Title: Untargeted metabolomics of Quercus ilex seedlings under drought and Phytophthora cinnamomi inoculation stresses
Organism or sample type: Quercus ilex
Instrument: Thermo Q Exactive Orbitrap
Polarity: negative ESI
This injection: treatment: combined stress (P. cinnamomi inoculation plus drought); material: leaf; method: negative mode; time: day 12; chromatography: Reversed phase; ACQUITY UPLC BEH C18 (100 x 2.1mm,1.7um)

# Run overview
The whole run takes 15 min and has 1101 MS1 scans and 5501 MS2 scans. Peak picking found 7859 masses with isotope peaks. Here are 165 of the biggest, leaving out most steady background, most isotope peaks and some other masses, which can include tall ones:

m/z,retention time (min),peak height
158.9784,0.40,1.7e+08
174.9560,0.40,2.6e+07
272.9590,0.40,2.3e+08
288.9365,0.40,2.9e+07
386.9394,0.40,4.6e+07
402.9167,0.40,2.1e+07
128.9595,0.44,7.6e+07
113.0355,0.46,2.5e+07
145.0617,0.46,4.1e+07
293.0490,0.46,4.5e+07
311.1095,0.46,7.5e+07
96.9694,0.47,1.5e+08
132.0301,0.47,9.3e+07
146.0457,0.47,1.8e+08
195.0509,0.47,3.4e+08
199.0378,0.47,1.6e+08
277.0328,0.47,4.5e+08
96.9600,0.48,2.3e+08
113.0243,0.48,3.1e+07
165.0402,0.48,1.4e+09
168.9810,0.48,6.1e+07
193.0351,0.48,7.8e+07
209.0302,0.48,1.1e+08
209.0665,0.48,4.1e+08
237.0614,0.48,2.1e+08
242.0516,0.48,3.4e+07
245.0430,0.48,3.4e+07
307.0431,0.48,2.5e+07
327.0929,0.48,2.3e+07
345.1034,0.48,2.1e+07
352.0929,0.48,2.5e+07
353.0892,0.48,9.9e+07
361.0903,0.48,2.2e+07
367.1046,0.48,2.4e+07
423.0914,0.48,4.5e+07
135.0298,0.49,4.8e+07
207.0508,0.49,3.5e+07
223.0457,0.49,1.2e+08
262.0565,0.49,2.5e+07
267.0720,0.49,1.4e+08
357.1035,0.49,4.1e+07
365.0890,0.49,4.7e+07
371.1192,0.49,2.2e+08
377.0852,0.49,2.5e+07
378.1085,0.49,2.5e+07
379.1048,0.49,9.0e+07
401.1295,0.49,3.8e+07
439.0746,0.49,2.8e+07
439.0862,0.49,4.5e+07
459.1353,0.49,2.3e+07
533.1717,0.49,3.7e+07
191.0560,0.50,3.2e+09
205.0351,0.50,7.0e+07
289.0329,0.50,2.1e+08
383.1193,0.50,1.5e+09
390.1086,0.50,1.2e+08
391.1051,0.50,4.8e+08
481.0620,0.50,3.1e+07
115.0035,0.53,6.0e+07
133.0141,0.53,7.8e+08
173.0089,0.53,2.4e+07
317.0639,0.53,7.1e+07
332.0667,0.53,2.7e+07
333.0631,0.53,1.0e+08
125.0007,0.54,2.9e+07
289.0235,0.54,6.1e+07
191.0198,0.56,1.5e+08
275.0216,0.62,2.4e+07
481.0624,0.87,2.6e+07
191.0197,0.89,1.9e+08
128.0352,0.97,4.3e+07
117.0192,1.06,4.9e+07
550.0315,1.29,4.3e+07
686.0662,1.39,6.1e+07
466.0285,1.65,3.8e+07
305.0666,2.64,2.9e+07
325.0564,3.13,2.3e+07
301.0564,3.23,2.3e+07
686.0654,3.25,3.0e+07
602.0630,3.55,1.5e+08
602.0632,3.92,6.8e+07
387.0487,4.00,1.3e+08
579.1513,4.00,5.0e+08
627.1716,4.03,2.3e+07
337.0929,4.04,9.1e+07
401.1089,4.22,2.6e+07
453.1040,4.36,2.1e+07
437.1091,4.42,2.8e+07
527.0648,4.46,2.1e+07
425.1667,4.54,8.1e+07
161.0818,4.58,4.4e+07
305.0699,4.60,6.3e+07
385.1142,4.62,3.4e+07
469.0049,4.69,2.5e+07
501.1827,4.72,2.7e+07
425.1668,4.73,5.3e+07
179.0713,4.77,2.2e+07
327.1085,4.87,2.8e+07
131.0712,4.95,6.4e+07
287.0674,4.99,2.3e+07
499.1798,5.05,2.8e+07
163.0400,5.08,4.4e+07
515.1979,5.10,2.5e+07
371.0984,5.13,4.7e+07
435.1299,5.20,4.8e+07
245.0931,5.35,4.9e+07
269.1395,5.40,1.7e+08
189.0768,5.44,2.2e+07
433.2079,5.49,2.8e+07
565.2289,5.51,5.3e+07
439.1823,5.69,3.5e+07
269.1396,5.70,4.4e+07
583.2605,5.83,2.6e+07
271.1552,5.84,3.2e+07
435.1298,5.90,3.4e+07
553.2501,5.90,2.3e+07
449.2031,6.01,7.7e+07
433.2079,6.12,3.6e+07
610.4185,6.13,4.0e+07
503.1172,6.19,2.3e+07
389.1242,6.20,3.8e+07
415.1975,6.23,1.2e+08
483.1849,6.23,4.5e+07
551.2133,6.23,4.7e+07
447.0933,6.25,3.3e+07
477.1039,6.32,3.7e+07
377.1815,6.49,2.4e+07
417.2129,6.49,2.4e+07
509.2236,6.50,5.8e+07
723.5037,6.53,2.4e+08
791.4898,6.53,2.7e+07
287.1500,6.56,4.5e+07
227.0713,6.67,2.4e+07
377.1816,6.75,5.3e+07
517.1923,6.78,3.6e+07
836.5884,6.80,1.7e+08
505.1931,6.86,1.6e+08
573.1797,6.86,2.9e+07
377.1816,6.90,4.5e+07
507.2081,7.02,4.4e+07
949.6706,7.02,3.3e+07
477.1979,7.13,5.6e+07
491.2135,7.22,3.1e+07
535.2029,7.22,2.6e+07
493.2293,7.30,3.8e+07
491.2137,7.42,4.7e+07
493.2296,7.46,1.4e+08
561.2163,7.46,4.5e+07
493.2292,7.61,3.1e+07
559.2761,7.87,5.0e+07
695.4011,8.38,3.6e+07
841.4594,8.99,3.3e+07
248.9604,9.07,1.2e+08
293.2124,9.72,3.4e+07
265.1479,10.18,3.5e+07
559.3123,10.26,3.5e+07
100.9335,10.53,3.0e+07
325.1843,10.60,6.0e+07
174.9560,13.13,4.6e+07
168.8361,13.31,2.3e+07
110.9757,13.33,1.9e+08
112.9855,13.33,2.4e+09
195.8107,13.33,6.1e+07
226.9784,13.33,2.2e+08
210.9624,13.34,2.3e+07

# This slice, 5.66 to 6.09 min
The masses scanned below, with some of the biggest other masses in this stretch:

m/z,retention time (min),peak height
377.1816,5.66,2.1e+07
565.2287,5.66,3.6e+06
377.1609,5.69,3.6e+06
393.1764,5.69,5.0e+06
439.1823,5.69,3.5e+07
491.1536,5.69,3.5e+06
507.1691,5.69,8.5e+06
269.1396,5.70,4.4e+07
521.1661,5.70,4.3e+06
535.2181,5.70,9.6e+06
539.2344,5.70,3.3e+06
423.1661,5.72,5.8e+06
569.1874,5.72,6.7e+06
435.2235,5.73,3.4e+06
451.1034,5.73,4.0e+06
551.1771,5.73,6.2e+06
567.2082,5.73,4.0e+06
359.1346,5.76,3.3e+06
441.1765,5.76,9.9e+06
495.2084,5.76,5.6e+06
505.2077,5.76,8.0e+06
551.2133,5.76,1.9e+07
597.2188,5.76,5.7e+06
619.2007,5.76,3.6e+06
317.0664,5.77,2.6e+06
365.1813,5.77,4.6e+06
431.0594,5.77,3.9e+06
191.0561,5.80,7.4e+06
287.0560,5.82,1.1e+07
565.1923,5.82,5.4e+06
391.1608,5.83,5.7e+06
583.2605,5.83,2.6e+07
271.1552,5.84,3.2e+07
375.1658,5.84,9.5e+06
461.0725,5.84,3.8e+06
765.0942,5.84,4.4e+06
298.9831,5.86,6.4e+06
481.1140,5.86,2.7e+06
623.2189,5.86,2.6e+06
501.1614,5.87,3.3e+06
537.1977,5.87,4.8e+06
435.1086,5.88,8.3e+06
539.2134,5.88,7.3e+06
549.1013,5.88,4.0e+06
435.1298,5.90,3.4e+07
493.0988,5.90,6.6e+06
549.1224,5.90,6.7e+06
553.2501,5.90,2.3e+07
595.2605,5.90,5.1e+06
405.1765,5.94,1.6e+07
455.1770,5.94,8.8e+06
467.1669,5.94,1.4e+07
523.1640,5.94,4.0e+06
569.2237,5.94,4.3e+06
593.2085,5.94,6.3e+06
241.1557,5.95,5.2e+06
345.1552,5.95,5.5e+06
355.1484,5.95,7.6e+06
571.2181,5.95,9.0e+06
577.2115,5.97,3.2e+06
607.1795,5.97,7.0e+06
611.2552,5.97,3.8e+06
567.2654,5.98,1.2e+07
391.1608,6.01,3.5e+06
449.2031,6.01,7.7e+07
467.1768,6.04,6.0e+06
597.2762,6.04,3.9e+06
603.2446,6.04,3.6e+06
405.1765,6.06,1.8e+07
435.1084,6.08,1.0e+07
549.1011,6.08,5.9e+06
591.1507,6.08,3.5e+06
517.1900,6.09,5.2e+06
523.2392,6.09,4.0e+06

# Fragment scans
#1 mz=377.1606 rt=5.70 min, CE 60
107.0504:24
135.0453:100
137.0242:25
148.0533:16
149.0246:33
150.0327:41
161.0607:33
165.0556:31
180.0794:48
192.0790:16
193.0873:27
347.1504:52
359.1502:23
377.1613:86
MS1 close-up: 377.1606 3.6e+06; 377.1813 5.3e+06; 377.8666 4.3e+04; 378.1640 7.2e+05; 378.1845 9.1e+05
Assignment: Tentatively 4,7,9,9'-Tetrahydroxy-3,3'-dimethoxy-8-O-4'-neolignan, COc1cc(C(O)C(CO)Oc2ccc(CCCO)cc2OC)ccc1O or a related isomer (C20H26O7, [M-H]-). The spectrum may be mixed.
Peak formulas, by exact mass:
  377.1613: C20H25O7- (precursor)
  359.1502: C20H23O6- (loss of H2O)
  347.1504: C19H23O6- (loss of CH2O)
  193.0873: C11H13O3- (loss of C9H12O4)
  192.0790: C11H12O3-•
  180.0794: C10H12O3-•
  165.0556: C9H9O3-
  161.0607: C10H9O2-
  150.0327: C8H6O3-•
  149.0246: C8H5O3-
  148.0533: C9H8O2-•
  137.0242: C7H5O3-
  135.0453: C8H7O2-
  107.0504: C7H7O-
Ranked candidates for C20H26O7 [M-H]-:
  4,7,9,9'-Tetrahydroxy-3,3'-dimethoxy-8-O-4'-neolignan, COc1cc(C(O)C(CO)Oc2ccc(CCCO)cc2OC)ccc1O: 0.34
  something else: 0.66

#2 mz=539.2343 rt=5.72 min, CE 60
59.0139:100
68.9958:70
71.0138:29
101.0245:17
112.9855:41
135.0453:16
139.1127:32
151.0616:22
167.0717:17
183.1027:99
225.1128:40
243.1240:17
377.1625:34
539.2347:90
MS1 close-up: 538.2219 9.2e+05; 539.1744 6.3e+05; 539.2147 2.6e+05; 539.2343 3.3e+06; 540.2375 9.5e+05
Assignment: Likely formula C23H40O14 ([M-H]-, ion C23H39O14-).
Peak formulas, by exact mass:
  539.2347: C23H39O14- (precursor)
  243.1240: C12H19O5-
  225.1128: C12H17O4-
  183.1027: C10H15O3-
  167.0717: C9H11O3-
  151.0616: C5H11O5-
  139.1127: C9H15O-
  135.0453: C8H7O2-
  101.0245: C4H5O3-
  71.0138: C3H3O2-
  59.0139: C2H3O2-

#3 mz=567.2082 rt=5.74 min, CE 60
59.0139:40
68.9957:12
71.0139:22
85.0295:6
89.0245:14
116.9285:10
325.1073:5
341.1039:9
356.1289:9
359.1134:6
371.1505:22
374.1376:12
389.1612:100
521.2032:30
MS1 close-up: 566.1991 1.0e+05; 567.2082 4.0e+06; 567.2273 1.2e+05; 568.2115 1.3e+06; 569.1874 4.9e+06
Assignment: The ion is C27H35O13-.
Peak formulas, by exact mass:
  521.2032: C26H33O11- (loss of CH2O2)
  389.1612: C21H25O7- (loss of C6H10O6)
  374.1376: C20H22O7-•
  371.1505: C21H23O6- (loss of C6H12O7)
  359.1134: C19H19O7-
  341.1039: C19H17O6-
  89.0245: C3H5O3-
  85.0295: C4H5O2-
  71.0139: C3H3O2-
  59.0139: C2H3O2-

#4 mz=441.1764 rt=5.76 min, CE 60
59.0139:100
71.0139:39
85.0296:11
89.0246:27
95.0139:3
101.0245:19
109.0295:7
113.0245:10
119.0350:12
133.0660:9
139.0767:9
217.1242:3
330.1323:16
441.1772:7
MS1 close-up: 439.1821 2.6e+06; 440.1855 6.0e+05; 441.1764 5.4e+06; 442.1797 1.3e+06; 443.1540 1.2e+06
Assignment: Likely formula C21H30O10 ([M-H]-, ion C21H29O10-).
Peak formulas, by exact mass:
  441.1772: C21H29O10- (precursor)
  330.1323: C15H22O8-•
  139.0767: C8H11O2-
  133.0660: C9H9O-
  119.0350: C4H7O4-
  113.0245: C5H5O3-
  109.0295: C6H5O2-
  101.0245: C4H5O3-
  89.0246: C3H5O3-
  85.0296: C4H5O2-
  71.0139: C3H3O2-
  59.0139: C2H3O2-
Ranked candidates for C21H30O10 [M-H]-:
  CC(C=CC1(O)C(C)=CC(=O)CC1(C)COC1OC(CO)C(O)C(O)C1O)=CC(=O)O: 0.46
  CC(C=CC1(O)C(COC2OC(CO)C(O)C(O)C2O)=CC(=O)CC1(C)C)=CC(=O)O: 0.11
  something else: 0.43

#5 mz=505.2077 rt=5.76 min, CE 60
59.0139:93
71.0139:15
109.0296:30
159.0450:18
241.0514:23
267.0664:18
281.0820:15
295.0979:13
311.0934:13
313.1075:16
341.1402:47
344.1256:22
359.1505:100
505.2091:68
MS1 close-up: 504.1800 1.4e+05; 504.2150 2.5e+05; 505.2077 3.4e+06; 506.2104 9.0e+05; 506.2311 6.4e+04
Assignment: The ion is C26H33O10-.
Peak formulas, by exact mass:
  505.2091: C26H33O10- (precursor)
  359.1505: C20H23O6- (loss of C6H10O4)
  341.1402: C20H21O5- (loss of C6H12O5)
  313.1075: C18H17O5- (loss of C8H16O5)
  311.0934: C18H15O5- (loss of C8H18O5)
  295.0979: C18H15O4-
  281.0820: C17H13O4-
  267.0664: C16H11O4-
  241.0514: C14H9O4-
  159.0450: C10H7O2-
  109.0296: C6H5O2-
  71.0139: C3H3O2-
  59.0139: C2H3O2-

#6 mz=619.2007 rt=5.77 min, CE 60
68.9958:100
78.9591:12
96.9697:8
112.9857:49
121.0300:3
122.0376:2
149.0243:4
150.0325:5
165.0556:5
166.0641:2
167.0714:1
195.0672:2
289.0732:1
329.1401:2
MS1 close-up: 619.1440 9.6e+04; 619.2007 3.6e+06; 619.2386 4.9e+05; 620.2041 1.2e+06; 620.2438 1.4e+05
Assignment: Comes out with scan 5, and together they fit one molecule, C26H34O10, as [M-H]- there and [M+CF3COO]- here. The ion is then C28H34F3O12-.
Peak formulas, by exact mass:
  165.0556: C9H9O3-
  112.9857: C2F3O2-
  68.9958: CF3-

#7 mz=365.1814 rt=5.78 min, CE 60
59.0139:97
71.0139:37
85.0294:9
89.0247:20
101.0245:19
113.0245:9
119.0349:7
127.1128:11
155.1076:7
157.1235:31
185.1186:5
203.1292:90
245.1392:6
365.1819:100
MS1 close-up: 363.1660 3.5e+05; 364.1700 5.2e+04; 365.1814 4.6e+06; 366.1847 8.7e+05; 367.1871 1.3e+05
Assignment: The ion is C16H29O9-.
Peak formulas, by exact mass:
  365.1819: C16H29O9- (precursor)
  245.1392: C12H21O5- (loss of C4H8O4)
  203.1292: C10H19O4- (loss of C6H10O5)
  185.1186: C10H17O3- (loss of C6H12O6)
  157.1235: C9H17O2-
  155.1076: C9H15O2-
  127.1128: C8H15O-
  119.0349: C4H7O4-
  113.0245: C5H5O3-
  101.0245: C4H5O3-
  89.0247: C3H5O3-
  85.0294: C4H5O2-
  71.0139: C3H3O2-
  59.0139: C2H3O2-

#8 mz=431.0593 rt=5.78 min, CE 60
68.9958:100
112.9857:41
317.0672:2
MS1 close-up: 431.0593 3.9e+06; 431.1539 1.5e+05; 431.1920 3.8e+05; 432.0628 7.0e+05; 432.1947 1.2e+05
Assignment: Likely formula C16H14O7 ([M+CF3COO]-, ion C18H14F3O9-). Another ion of the same compound would help confirm this.
Peak formulas, by exact mass:
  112.9857: C2F3O2-
  68.9958: CF3-

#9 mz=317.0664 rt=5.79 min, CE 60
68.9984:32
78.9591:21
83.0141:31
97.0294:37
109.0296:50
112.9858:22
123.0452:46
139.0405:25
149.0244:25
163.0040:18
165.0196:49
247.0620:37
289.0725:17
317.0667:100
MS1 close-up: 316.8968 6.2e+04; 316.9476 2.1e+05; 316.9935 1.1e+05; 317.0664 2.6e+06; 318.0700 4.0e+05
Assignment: Appears at about the same time as scan 8, and together they fit one molecule, C16H14O7, as [M+CF3COO]- there and [M-H]- here. Tentatively O=Cc1c(O)cc(O)c2c1OC(c1ccc(O)c(O)c1)C(O)C2 or a related isomer (C16H14O7, [M-H]-). Likely class: Flavonoids.
Peak formulas, by exact mass:
  317.0667: C16H13O7- (precursor)
  289.0725: C15H13O6- (loss of CO)
  247.0620: C13H11O5- (loss of C3H2O2)
  165.0196: C8H5O4- (loss of C8H8O3)
  149.0244: C8H5O3- (loss of C8H8O4)
  139.0405: C7H7O3- (loss of C9H6O4)
  123.0452: C7H7O2- (loss of C9H6O5)
  109.0296: C6H5O2-
  97.0294: C5H5O2-
  83.0141: C4H3O2-
  68.9984: C3HO2-
Ranked candidates for C16H14O7 [M-H]-:
  O=Cc1c(O)cc(O)c2c1OC(c1ccc(O)c(O)c1)C(O)C2: 0.29
  O=Cc1c(O)cc2c(c1O)CC(O)C(c1ccc(O)c(O)c1)O2: 0.08
  Cc1c(O)cc2c(c1O)C(O)C(=O)C(c1ccc(O)c(O)c1)O2: 0.03
  something else: 0.60

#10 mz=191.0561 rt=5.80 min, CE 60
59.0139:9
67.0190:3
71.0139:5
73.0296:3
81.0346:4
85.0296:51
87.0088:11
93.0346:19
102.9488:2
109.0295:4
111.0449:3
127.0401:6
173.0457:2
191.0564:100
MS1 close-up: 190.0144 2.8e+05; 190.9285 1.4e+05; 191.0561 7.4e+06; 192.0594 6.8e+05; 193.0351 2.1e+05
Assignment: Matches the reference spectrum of Quinic acid. Formula C7H12O6, ion [M-H]-, structure O=C(O)C1(O)CC(O)C(O)C(O)C1.
Peak formulas, by exact mass:
  191.0564: C7H11O6- (precursor)
  173.0457: C7H9O5- (loss of H2O)
  127.0401: C6H7O3- (loss of CH2O2 + H2O)
  111.0449: C6H7O2- (loss of CH4O4)
  109.0295: C6H5O2-
  93.0346: C6H5O-
  87.0088: C3H3O3- (loss of C4H8O3)
  85.0296: C4H5O2- (loss of C3H6O4)
  81.0346: C5H5O- (loss of C2H6O5)
  73.0296: C3H5O2- (loss of C4H6O4)
  71.0139: C3H3O2- (loss of C4H8O4)
  67.0190: C4H3O- (loss of C3H8O5)
  59.0139: C2H3O2- acetate or sugar cross-ring ion

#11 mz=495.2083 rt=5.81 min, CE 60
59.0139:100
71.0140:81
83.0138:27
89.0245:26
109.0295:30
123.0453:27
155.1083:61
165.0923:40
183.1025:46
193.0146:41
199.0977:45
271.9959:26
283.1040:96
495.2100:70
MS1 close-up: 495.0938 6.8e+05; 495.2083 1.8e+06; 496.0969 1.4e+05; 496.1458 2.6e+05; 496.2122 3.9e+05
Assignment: The ion is C21H35O13-.
Peak formulas, by exact mass:
  495.2100: C21H35O13- (precursor)
  283.1040: C10H19O9-
  199.0977: C10H15O4-
  193.0146: C9H5O5-
  183.1025: C10H15O3-
  165.0923: C10H13O2-
  155.1083: C9H15O2-
  123.0453: C7H7O2-
  109.0295: C6H5O2-
  89.0245: C3H5O3-
  83.0138: C4H3O2-
  71.0140: C3H3O2-
  59.0139: C2H3O2-

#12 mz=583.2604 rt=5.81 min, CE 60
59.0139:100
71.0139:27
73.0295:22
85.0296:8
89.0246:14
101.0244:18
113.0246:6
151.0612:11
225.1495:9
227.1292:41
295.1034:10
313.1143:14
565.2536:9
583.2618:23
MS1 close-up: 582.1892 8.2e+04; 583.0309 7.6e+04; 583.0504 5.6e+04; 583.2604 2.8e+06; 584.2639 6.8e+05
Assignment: The ion is C25H43O15-.
Peak formulas, by exact mass:
  583.2618: C25H43O15- (precursor)
  313.1143: C11H21O10-
  295.1034: C11H19O9-
  227.1292: C12H19O4-
  225.1495: C13H21O3-
  151.0612: C5H11O5-
  113.0246: C5H5O3-
  101.0244: C4H5O3-
  89.0246: C3H5O3-
  85.0296: C4H5O2-
  73.0295: C3H5O2-
  71.0139: C3H3O2-
  59.0139: C2H3O2-

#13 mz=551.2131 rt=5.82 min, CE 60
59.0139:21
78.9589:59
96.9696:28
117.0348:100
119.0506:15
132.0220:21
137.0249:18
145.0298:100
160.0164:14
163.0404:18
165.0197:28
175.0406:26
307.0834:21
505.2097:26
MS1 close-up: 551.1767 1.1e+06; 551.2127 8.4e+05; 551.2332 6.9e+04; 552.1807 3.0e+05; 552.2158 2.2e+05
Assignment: Appears at about the same time as scan 5, and the two masses fit one molecule, C26H34O10, as [M-H]- there and [M+HCOO]- here. The ion is then C27H35O12-.
Peak formulas, by exact mass:
  505.2097: C26H33O10- (loss of CH2O2)
  307.0834: C15H15O7-
  175.0406: C10H7O3-
  165.0197: C8H5O4-
  163.0404: C9H7O3-
  145.0298: C9H5O2-
  137.0249: C7H5O3-
  119.0506: C8H7O-
  117.0348: C8H5O-
  59.0139: C2H3O2-

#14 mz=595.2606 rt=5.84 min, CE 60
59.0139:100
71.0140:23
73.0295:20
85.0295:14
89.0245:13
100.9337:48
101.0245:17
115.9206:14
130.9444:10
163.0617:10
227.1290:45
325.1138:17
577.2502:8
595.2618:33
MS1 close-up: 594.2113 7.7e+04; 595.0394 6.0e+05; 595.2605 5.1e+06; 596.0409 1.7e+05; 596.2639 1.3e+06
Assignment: Likely formula C26H44O15 ([M-H]-, ion C26H43O15-).
Peak formulas, by exact mass:
  595.2618: C26H43O15- (precursor)
  577.2502: C26H41O14- (loss of H2O)
  325.1138: C12H21O10-
  227.1290: C12H19O4-
  163.0617: C6H11O5-
  101.0245: C4H5O3-
  89.0245: C3H5O3-
  85.0295: C4H5O2-
  73.0295: C3H5O2-
  71.0140: C3H3O2-
  59.0139: C2H3O2-

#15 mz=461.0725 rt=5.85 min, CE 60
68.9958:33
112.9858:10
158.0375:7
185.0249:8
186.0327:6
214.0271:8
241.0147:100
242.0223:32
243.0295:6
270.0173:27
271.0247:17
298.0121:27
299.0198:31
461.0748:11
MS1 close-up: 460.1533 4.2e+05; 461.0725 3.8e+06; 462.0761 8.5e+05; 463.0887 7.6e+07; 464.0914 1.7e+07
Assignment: Likely formula C21H18O12 ([M-H]-, ion C21H17O12-).
Peak formulas, by exact mass:
  461.0748: C21H17O12- (precursor)
  243.0295: C13H7O5-

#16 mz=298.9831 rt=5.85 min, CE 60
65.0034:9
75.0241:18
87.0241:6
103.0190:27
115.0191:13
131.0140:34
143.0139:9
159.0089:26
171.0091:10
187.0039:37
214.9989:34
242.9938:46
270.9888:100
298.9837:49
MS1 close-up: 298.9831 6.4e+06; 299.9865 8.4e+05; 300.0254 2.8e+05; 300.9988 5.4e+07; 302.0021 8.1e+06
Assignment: Likely formula C14H4O8 ([M-H]-, ion C14H3O8-).

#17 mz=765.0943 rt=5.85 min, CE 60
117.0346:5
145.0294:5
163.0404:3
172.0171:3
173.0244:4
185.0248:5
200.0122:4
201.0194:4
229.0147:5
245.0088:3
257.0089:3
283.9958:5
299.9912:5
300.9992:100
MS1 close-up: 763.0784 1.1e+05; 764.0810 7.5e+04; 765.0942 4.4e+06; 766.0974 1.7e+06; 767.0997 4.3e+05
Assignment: Likely formula C35H26O20 ([M-H]-, ion C35H25O20-). Likely class: Tannins.
Peak formulas, by exact mass:
  145.0294: C9H5O2-
  117.0346: C8H5O-

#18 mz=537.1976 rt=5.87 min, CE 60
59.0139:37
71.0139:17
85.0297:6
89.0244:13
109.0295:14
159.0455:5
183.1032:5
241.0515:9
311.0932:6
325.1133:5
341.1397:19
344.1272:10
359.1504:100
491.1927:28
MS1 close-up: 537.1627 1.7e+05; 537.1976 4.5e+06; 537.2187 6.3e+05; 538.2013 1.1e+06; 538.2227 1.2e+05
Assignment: The ion is C26H33O12-. Likely class: Lignan glycosides.
Peak formulas, by exact mass:
  491.1927: C25H31O10- (loss of CH2O2)
  359.1504: C20H23O6- (loss of C6H10O6)
  344.1272: C19H20O6-•
  341.1397: C20H21O5- (loss of C6H12O7)
  325.1133: C12H21O10-
  311.0932: C18H15O5-
  241.0515: C14H9O4-
  183.1032: C10H15O3-
  159.0455: C10H7O2-
  109.0295: C6H5O2-
  89.0244: C3H5O3-
  85.0297: C4H5O2-
  71.0139: C3H3O2-
  59.0139: C2H3O2-

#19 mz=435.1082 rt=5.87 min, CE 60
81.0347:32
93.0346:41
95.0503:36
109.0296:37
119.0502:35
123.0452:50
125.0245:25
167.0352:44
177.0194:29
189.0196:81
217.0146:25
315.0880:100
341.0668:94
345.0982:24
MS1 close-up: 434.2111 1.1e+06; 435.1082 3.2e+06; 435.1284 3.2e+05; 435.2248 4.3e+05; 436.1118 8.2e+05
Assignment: Likely formula C24H20O8 ([M-H]-, ion C24H19O8-).
Peak formulas, by exact mass:
  341.0668: C18H13O7- (loss of C6H6O)
  315.0880: C17H15O6- (loss of C7H4O2)
  177.0194: C9H5O4-
  167.0352: C8H7O4-
  125.0245: C6H5O3-
  123.0452: C7H7O2-
  119.0502: C8H7O-
  109.0296: C6H5O2-
  95.0503: C6H7O-
  93.0346: C6H5O-
  81.0347: C5H5O-

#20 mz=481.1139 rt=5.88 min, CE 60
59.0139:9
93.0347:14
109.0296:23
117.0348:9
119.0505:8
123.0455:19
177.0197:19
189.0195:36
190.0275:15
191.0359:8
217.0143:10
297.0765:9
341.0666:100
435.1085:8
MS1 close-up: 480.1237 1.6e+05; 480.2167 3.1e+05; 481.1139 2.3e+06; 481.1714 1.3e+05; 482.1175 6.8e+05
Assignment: Best ion formula, uncertain: C25H21O10-.
Peak formulas, by exact mass:
  435.1085: C24H19O8- (loss of CH2O2)
  341.0666: C18H13O7- (loss of C7H8O3)
  297.0765: C17H13O5- (loss of C8H8O5)
  191.0359: C10H7O4-
  190.0275: C10H6O4-•
  177.0197: C9H5O4-
  123.0455: C7H7O2-
  119.0505: C8H7O-
  117.0348: C8H5O-
  109.0296: C6H5O2-
  93.0347: C6H5O-
  59.0139: C2H3O2-

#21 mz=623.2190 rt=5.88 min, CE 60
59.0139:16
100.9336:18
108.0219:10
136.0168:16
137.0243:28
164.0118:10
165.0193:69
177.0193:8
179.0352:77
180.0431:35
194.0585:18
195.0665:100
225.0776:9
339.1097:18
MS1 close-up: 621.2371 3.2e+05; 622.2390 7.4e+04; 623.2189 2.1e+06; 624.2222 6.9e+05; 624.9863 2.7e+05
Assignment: Candidate ion formulas, none certain: C26H39O17-, score 0.78; C30H41O10P2-, score 0.13. If C26H39O17-: assigned product ions: 339.1097 C16H19O8-, 225.0776 C11H13O5-, 195.0665 C10H11O4-, 179.0352 C9H7O4-, 177.0193 C9H5O4-, 165.0193 C8H5O4-, 137.0243 C7H5O3-, 59.0139 C2H3O2-.

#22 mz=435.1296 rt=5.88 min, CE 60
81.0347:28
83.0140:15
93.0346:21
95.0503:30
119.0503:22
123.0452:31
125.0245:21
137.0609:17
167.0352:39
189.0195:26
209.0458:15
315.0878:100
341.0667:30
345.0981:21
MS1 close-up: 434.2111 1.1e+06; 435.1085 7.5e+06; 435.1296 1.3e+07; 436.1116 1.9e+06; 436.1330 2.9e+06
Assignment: Tentative: Nothofagin (C21H24O10, [M-H]-), C(O)C1OC(c2c(O)cc(O)c(C(=O)CCc3ccc(O)cc3)c2O)C(O)C(O)C1O, or a close isomer.
Peak formulas, by exact mass:
  345.0981: C18H17O7- (loss of C3H6O3)
  315.0878: C17H15O6- (loss of C4H8O4)
  209.0458: C10H9O5-
  167.0352: C8H7O4-
  137.0609: C8H9O2-
  125.0245: C6H5O3-
  123.0452: C7H7O2-
  119.0503: C8H7O-
  95.0503: C6H7O-
  93.0346: C6H5O-
  83.0140: C4H3O2-
  81.0347: C5H5O-

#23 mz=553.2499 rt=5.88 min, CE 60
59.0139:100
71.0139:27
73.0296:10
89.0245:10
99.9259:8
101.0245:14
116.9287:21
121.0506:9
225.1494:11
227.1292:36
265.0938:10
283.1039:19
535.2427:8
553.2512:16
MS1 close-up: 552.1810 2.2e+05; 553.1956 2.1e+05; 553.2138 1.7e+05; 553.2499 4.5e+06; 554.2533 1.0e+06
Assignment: The ion is C24H41O14-.
Peak formulas, by exact mass:
  553.2512: C24H41O14- (precursor)
  283.1039: C10H19O9-
  265.0938: C10H17O8-
  227.1292: C12H19O4-
  225.1494: C13H21O3-
  121.0506: C4H9O4-
  101.0245: C4H5O3-
  89.0245: C3H5O3-
  73.0296: C3H5O2-
  71.0139: C3H3O2-
  59.0139: C2H3O2-

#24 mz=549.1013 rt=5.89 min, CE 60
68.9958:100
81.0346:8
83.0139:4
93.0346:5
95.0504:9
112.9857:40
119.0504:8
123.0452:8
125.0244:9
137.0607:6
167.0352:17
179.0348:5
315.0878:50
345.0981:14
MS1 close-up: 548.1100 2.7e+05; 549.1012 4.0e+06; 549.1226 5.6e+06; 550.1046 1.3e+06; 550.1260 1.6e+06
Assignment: Comes out with scan 19, and together they fit one molecule, C24H20O8, as [M-H]- there and [M+CF3COO]- here. That would make the ion C26H20F3O10-.
Peak formulas, by exact mass:
  345.0981: C18H17O7-
  315.0878: C17H15O6-
  179.0348: C9H7O4-
  167.0352: C8H7O4-
  137.0607: C8H9O2-
  125.0244: C6H5O3-
  123.0452: C7H7O2-
  119.0504: C8H7O-
  112.9857: C2F3O2-
  95.0504: C6H7O-
  93.0346: C6H5O-
  83.0139: C4H3O2-
  81.0346: C5H5O-
  68.9958: CF3-

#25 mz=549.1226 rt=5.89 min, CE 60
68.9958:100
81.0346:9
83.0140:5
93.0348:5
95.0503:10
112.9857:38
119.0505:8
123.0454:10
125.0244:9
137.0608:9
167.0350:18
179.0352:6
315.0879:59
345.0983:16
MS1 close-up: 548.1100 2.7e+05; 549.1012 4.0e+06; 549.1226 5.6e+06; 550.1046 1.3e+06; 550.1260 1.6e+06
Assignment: Elutes with scan 22, and the two masses fit one molecule, C21H24O10, as [M-H]- there and [M+CF3COO]- here. So this ion is probably C23H24F3O12-.
Peak formulas, by exact mass:
  345.0983: C18H17O7-
  179.0352: C9H7O4-
  167.0350: C8H7O4-
  137.0608: C8H9O2-
  125.0244: C6H5O3-
  123.0454: C7H7O2-
  119.0505: C8H7O-
  112.9857: C2F3O2-
  95.0503: C6H7O-
  83.0140: C4H3O2-
  81.0346: C5H5O-
  68.9958: CF3-

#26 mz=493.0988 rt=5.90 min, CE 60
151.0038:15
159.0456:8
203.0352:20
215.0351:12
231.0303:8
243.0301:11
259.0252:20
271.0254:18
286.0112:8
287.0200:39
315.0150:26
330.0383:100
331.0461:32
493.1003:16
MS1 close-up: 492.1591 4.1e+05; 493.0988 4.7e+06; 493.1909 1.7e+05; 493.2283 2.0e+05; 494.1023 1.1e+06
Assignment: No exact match. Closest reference: Myricetin-3-O-galactoside, O=c1c(OC2OC(CO)C(O)C(O)C2O)c(-c2cc(O)c(O)c(O)c2)oc2cc(O)cc(O)c12 ([M-H]- 479.0831), shifted by +14.0157 (+CH2). 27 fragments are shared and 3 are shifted. So [M-H]- of C22H22O13. Suggests one more CH2 (methylated form or homolog). The link is tentative.
Peak formulas, by exact mass:
  493.1003: C22H21O13- (precursor)
  331.0461: C16H11O8- (loss of C6H10O5)
  330.0383: C16H10O8-•
  259.0252: C13H7O6-
  243.0301: C13H7O5-
  231.0303: C12H7O5-
  215.0351: C12H7O4-
  203.0352: C11H7O4-
  159.0456: C10H7O2-

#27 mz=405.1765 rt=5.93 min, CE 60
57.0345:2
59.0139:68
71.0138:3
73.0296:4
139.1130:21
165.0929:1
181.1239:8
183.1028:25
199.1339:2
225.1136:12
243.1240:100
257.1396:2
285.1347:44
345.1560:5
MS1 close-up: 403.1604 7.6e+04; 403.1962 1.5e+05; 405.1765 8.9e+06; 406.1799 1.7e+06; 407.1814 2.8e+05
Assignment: Likely formula C18H30O10 ([M-H]-, ion C18H29O10-).
Peak formulas, by exact mass:
  345.1560: C16H25O8- (loss of C2H4O2)
  285.1347: C14H21O6- (loss of C4H8O4)
  243.1240: C12H19O5- (loss of C6H10O5)
  225.1136: C12H17O4- (loss of C6H12O6)
  183.1028: C10H15O3-
  181.1239: C11H17O2-
  139.1130: C9H15O-
  59.0139: C2H3O2-

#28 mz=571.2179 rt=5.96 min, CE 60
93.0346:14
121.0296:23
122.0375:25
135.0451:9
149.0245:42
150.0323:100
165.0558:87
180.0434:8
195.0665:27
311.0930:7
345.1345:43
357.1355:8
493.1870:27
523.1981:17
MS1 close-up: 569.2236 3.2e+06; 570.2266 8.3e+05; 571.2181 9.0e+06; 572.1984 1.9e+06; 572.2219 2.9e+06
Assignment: Likely formula C30H36O11 ([M-H]-, ion C30H35O11-).
Peak formulas, by exact mass:
  523.1981: C29H31O9- (loss of CH4O2)
  493.1870: C28H29O8- (loss of C2H6O3)
  357.1355: C20H21O6-
  345.1345: C19H21O6-
  311.0930: C18H15O5-
  195.0665: C10H11O4-
  165.0558: C9H9O3-
  150.0323: C8H6O3-•
  149.0245: C8H5O3-
  135.0451: C8H7O2-
  122.0375: C7H6O2-•
  121.0296: C7H5O2-
  93.0346: C6H5O-

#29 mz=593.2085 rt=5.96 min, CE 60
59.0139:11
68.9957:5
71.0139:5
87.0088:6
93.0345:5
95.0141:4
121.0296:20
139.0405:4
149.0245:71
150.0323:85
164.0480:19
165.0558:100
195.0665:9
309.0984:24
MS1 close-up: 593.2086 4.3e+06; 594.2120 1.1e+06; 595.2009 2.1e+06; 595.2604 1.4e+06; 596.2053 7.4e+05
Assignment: Best ion formula, uncertain: C25H37O16-.
Peak formulas, by exact mass:
  309.0984: C15H17O7-
  195.0665: C10H11O4-
  165.0558: C9H9O3-
  164.0480: C9H8O3-•
  150.0323: C8H6O3-•
  149.0245: C8H5O3-
  139.0405: C7H7O3-
  121.0296: C7H5O2-
  95.0141: C5H3O2-
  93.0345: C6H5O-
  87.0088: C3H3O3-
  71.0139: C3H3O2-
  59.0139: C2H3O2-

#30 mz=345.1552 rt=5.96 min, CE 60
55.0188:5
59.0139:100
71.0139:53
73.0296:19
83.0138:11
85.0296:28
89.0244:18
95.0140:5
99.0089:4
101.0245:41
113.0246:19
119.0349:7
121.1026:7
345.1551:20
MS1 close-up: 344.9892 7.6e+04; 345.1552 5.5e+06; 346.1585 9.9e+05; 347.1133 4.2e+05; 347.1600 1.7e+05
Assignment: Likely formula C16H26O8 ([M-H]-, ion C16H25O8-).
Peak formulas, by exact mass:
  345.1551: C16H25O8- (precursor)
  121.1026: C9H13-
  119.0349: C4H7O4-
  113.0246: C5H5O3-
  101.0245: C4H5O3-
  99.0089: C4H3O3-
  95.0140: C5H3O2-
  89.0244: C3H5O3-
  85.0296: C4H5O2-
  83.0138: C4H3O2-
  73.0296: C3H5O2-
  71.0139: C3H3O2-
  59.0139: C2H3O2-
  55.0188: C3H3O-

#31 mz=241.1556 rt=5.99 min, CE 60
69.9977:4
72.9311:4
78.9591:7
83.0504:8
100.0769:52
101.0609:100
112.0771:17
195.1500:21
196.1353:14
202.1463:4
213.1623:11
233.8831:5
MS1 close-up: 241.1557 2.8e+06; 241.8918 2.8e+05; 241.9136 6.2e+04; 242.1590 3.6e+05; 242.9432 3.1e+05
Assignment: The ion is C12H21N2O3-.
Peak formulas, by exact mass:
  196.1353: C11H18NO2- (loss of CH3NO)
  195.1500: C11H19N2O- (loss of CH2O2)
  112.0771: C6H10NO- (loss of C6H11NO2)
  101.0609: C5H9O2- (loss of C7H12N2O)
  100.0769: C5H10NO- (loss of C7H11NO2)
  83.0504: C5H7O- (loss of C7H14N2O2)

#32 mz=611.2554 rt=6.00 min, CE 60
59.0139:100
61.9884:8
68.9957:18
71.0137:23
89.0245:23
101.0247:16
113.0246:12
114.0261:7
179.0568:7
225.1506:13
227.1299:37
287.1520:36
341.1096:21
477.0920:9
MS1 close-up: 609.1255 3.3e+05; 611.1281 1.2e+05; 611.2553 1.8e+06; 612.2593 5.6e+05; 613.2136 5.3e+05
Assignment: Likely formula C26H44O16 ([M-H]-, ion C26H43O16-).
Peak formulas, by exact mass:
  341.1096: C12H21O11-
  227.1299: C12H19O4-
  225.1506: C13H21O3-
  179.0568: C6H11O6-
  113.0246: C5H5O3-
  101.0247: C4H5O3-
  89.0245: C3H5O3-
  71.0137: C3H3O2-
  59.0139: C2H3O2-

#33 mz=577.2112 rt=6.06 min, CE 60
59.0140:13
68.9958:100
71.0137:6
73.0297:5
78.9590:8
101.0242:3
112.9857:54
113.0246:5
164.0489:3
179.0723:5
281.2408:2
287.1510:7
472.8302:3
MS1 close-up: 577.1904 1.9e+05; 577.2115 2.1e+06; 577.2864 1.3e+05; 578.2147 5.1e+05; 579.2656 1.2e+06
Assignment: Likely formula C21H36O11 ([M+CF3COO]-, ion C23H36F3O13-). Likely class: Prenol lipids. Another ion of the same compound would help confirm this.
Peak formulas, by exact mass:
  113.0246: C5H5O3-
  112.9857: C2F3O2-
  73.0297: C3H5O2-
  71.0137: C3H3O2-
  68.9958: CF3-
  59.0140: C2H3O2-

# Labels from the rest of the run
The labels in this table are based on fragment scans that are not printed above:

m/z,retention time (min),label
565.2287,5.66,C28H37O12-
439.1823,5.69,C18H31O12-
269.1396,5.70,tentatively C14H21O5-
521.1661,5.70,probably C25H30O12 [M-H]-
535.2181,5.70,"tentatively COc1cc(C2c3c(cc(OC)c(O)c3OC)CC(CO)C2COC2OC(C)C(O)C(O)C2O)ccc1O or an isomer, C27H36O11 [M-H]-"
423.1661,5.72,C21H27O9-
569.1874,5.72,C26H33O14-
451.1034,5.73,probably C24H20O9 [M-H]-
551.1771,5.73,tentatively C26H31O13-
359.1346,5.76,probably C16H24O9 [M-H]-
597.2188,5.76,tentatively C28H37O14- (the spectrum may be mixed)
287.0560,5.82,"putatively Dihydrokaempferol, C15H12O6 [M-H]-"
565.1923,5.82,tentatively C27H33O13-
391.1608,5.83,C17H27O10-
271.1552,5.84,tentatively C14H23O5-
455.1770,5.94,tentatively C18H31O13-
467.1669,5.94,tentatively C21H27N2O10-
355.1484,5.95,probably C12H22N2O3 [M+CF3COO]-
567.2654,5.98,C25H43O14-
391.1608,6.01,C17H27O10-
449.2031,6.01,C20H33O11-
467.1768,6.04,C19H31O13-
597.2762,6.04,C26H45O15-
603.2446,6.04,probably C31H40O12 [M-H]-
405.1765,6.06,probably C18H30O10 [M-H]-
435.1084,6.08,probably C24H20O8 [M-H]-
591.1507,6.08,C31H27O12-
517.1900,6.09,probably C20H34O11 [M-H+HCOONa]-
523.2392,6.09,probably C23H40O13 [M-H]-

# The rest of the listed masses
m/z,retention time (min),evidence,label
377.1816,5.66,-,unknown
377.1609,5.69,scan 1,"tentatively 4,7,9,9'-Tetrahydroxy-3,3'-dimethoxy-8-O-4'-neolignan or an isomer, C20H26O7 [M-H]- (the spectrum may be mixed)"
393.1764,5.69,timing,probably [M-H]- of the molecule that gives 439.1823 (C17H30O10)
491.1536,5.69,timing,probably [M+CF3COO]- of the molecule that gives 377.1609 (C20H26O7)
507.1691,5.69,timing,probably [M+HCOO+HCOONa]- of the molecule that gives 439.1823 (C17H30O10)
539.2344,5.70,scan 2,probably C23H40O14 [M-H]-
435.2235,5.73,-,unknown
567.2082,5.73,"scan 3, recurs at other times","C27H35O13- (perhaps background, or a peak's tail)"
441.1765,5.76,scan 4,probably C21H30O10 [M-H]-
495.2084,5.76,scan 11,C21H35O13-
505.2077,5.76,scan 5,"C26H33O10-, which with 551.2133 and 619.2007 fits [M-H]- of C26H34O10"
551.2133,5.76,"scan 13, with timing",probably [M+HCOO]- of the molecule that gives 505.2077 (C26H34O10)
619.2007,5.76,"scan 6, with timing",probably [M+CF3COO]- of the molecule that gives 505.2077 (C26H34O10)
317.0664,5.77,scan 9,"tentatively O=Cc1c(O)cc(O)c2c1OC(c1ccc(O)c(O)c1)C(O)C2 or an isomer, C16H14O7 [M-H]-"
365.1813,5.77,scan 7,C16H29O9-
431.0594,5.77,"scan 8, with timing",probably [M+CF3COO]- of the molecule that gives 317.0664 (tentatively O=Cc1c(O)cc(O)c2c1OC(c1ccc(O)c(O)c1)C(O)C2 or an isomer)
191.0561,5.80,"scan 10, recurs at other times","putatively Quinic acid, C7H12O6 [M-H]- (perhaps background, or a peak's tail)"
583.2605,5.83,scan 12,C25H43O15-
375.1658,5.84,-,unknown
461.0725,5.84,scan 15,probably C21H18O12 [M-H]-
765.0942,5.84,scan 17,probably C35H26O20 [M-H]-
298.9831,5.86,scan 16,probably C14H4O8 [M-H]-
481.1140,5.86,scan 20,tentatively C25H21O10-
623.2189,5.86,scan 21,unknown
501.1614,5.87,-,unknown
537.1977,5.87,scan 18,C26H33O12-
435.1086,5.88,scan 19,probably C24H20O8 [M-H]-
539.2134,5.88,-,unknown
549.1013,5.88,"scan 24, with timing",probably [M+CF3COO]- of the molecule that gives 435.1086 (C24H20O8)
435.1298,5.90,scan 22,"tentatively Nothofagin or an isomer, C21H24O10 [M-H]-"
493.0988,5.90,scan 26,probably C22H22O13 [M-H]-
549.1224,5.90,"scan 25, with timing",probably [M+CF3COO]- of the molecule that gives 435.1298 (tentatively Nothofagin or an isomer)
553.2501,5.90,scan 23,C24H41O14-
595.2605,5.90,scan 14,probably C26H44O15 [M-H]-
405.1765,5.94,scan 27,probably C18H30O10 [M-H]-
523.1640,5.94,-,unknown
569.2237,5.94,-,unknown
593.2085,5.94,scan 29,tentatively C25H37O16-
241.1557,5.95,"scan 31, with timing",probably [M-H]- of the molecule that gives 355.1484 (C12H22N2O3)
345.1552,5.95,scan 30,probably C16H26O8 [M-H]-
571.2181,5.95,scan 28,probably C30H36O11 [M-H]-
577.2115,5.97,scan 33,probably C21H36O11 [M+CF3COO]-
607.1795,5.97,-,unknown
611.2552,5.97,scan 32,probably C26H44O16 [M-H]-
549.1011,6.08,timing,probably [M+CF3COO]- of the molecule that gives 435.1084 (C24H20O8)

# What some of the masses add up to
- At 5.69 min, 2 masses probably come from one molecule, tentatively 4,7,9,9'-Tetrahydroxy-3,3'-dimethoxy-8-O-4'-neolignan or an isomer (C20H26O7): 377.1609 [M-H]- and 491.1536 [M+CF3COO]-.
- At 5.69 min, 3 masses probably come from one molecule, C17H30O10: 439.1823 [M+HCOO]-, 393.1764 [M-H]- and 507.1691 [M+HCOO+HCOONa]-.
- At 5.76 min, 3 masses probably come from one molecule, C26H34O10: 505.2077 [M-H]-, 551.2133 [M+HCOO]- and 619.2007 [M+CF3COO]-.
- At 5.77 min, 2 masses probably come from one molecule, tentatively O=Cc1c(O)cc(O)c2c1OC(c1ccc(O)c(O)c1)C(O)C2 or an isomer (C16H14O7): 317.0664 [M-H]- and 431.0594 [M+CF3COO]-.
- At 5.88 min, 2 masses probably come from one molecule, C24H20O8: 435.1086 [M-H]- and 549.1013 [M+CF3COO]-.
- At 5.90 min, 2 masses probably come from one molecule, tentatively Nothofagin or an isomer (C21H24O10): 435.1298 [M-H]- and 549.1224 [M+CF3COO]-.
- At 5.95 min, 2 masses probably come from one molecule, C12H22N2O3: 355.1484 [M+CF3COO]- and 241.1557 [M-H]-.
- At 6.08 min, 2 masses probably come from one molecule, C24H20O8: 435.1084 [M-H]- and 549.1011 [M+CF3COO]-.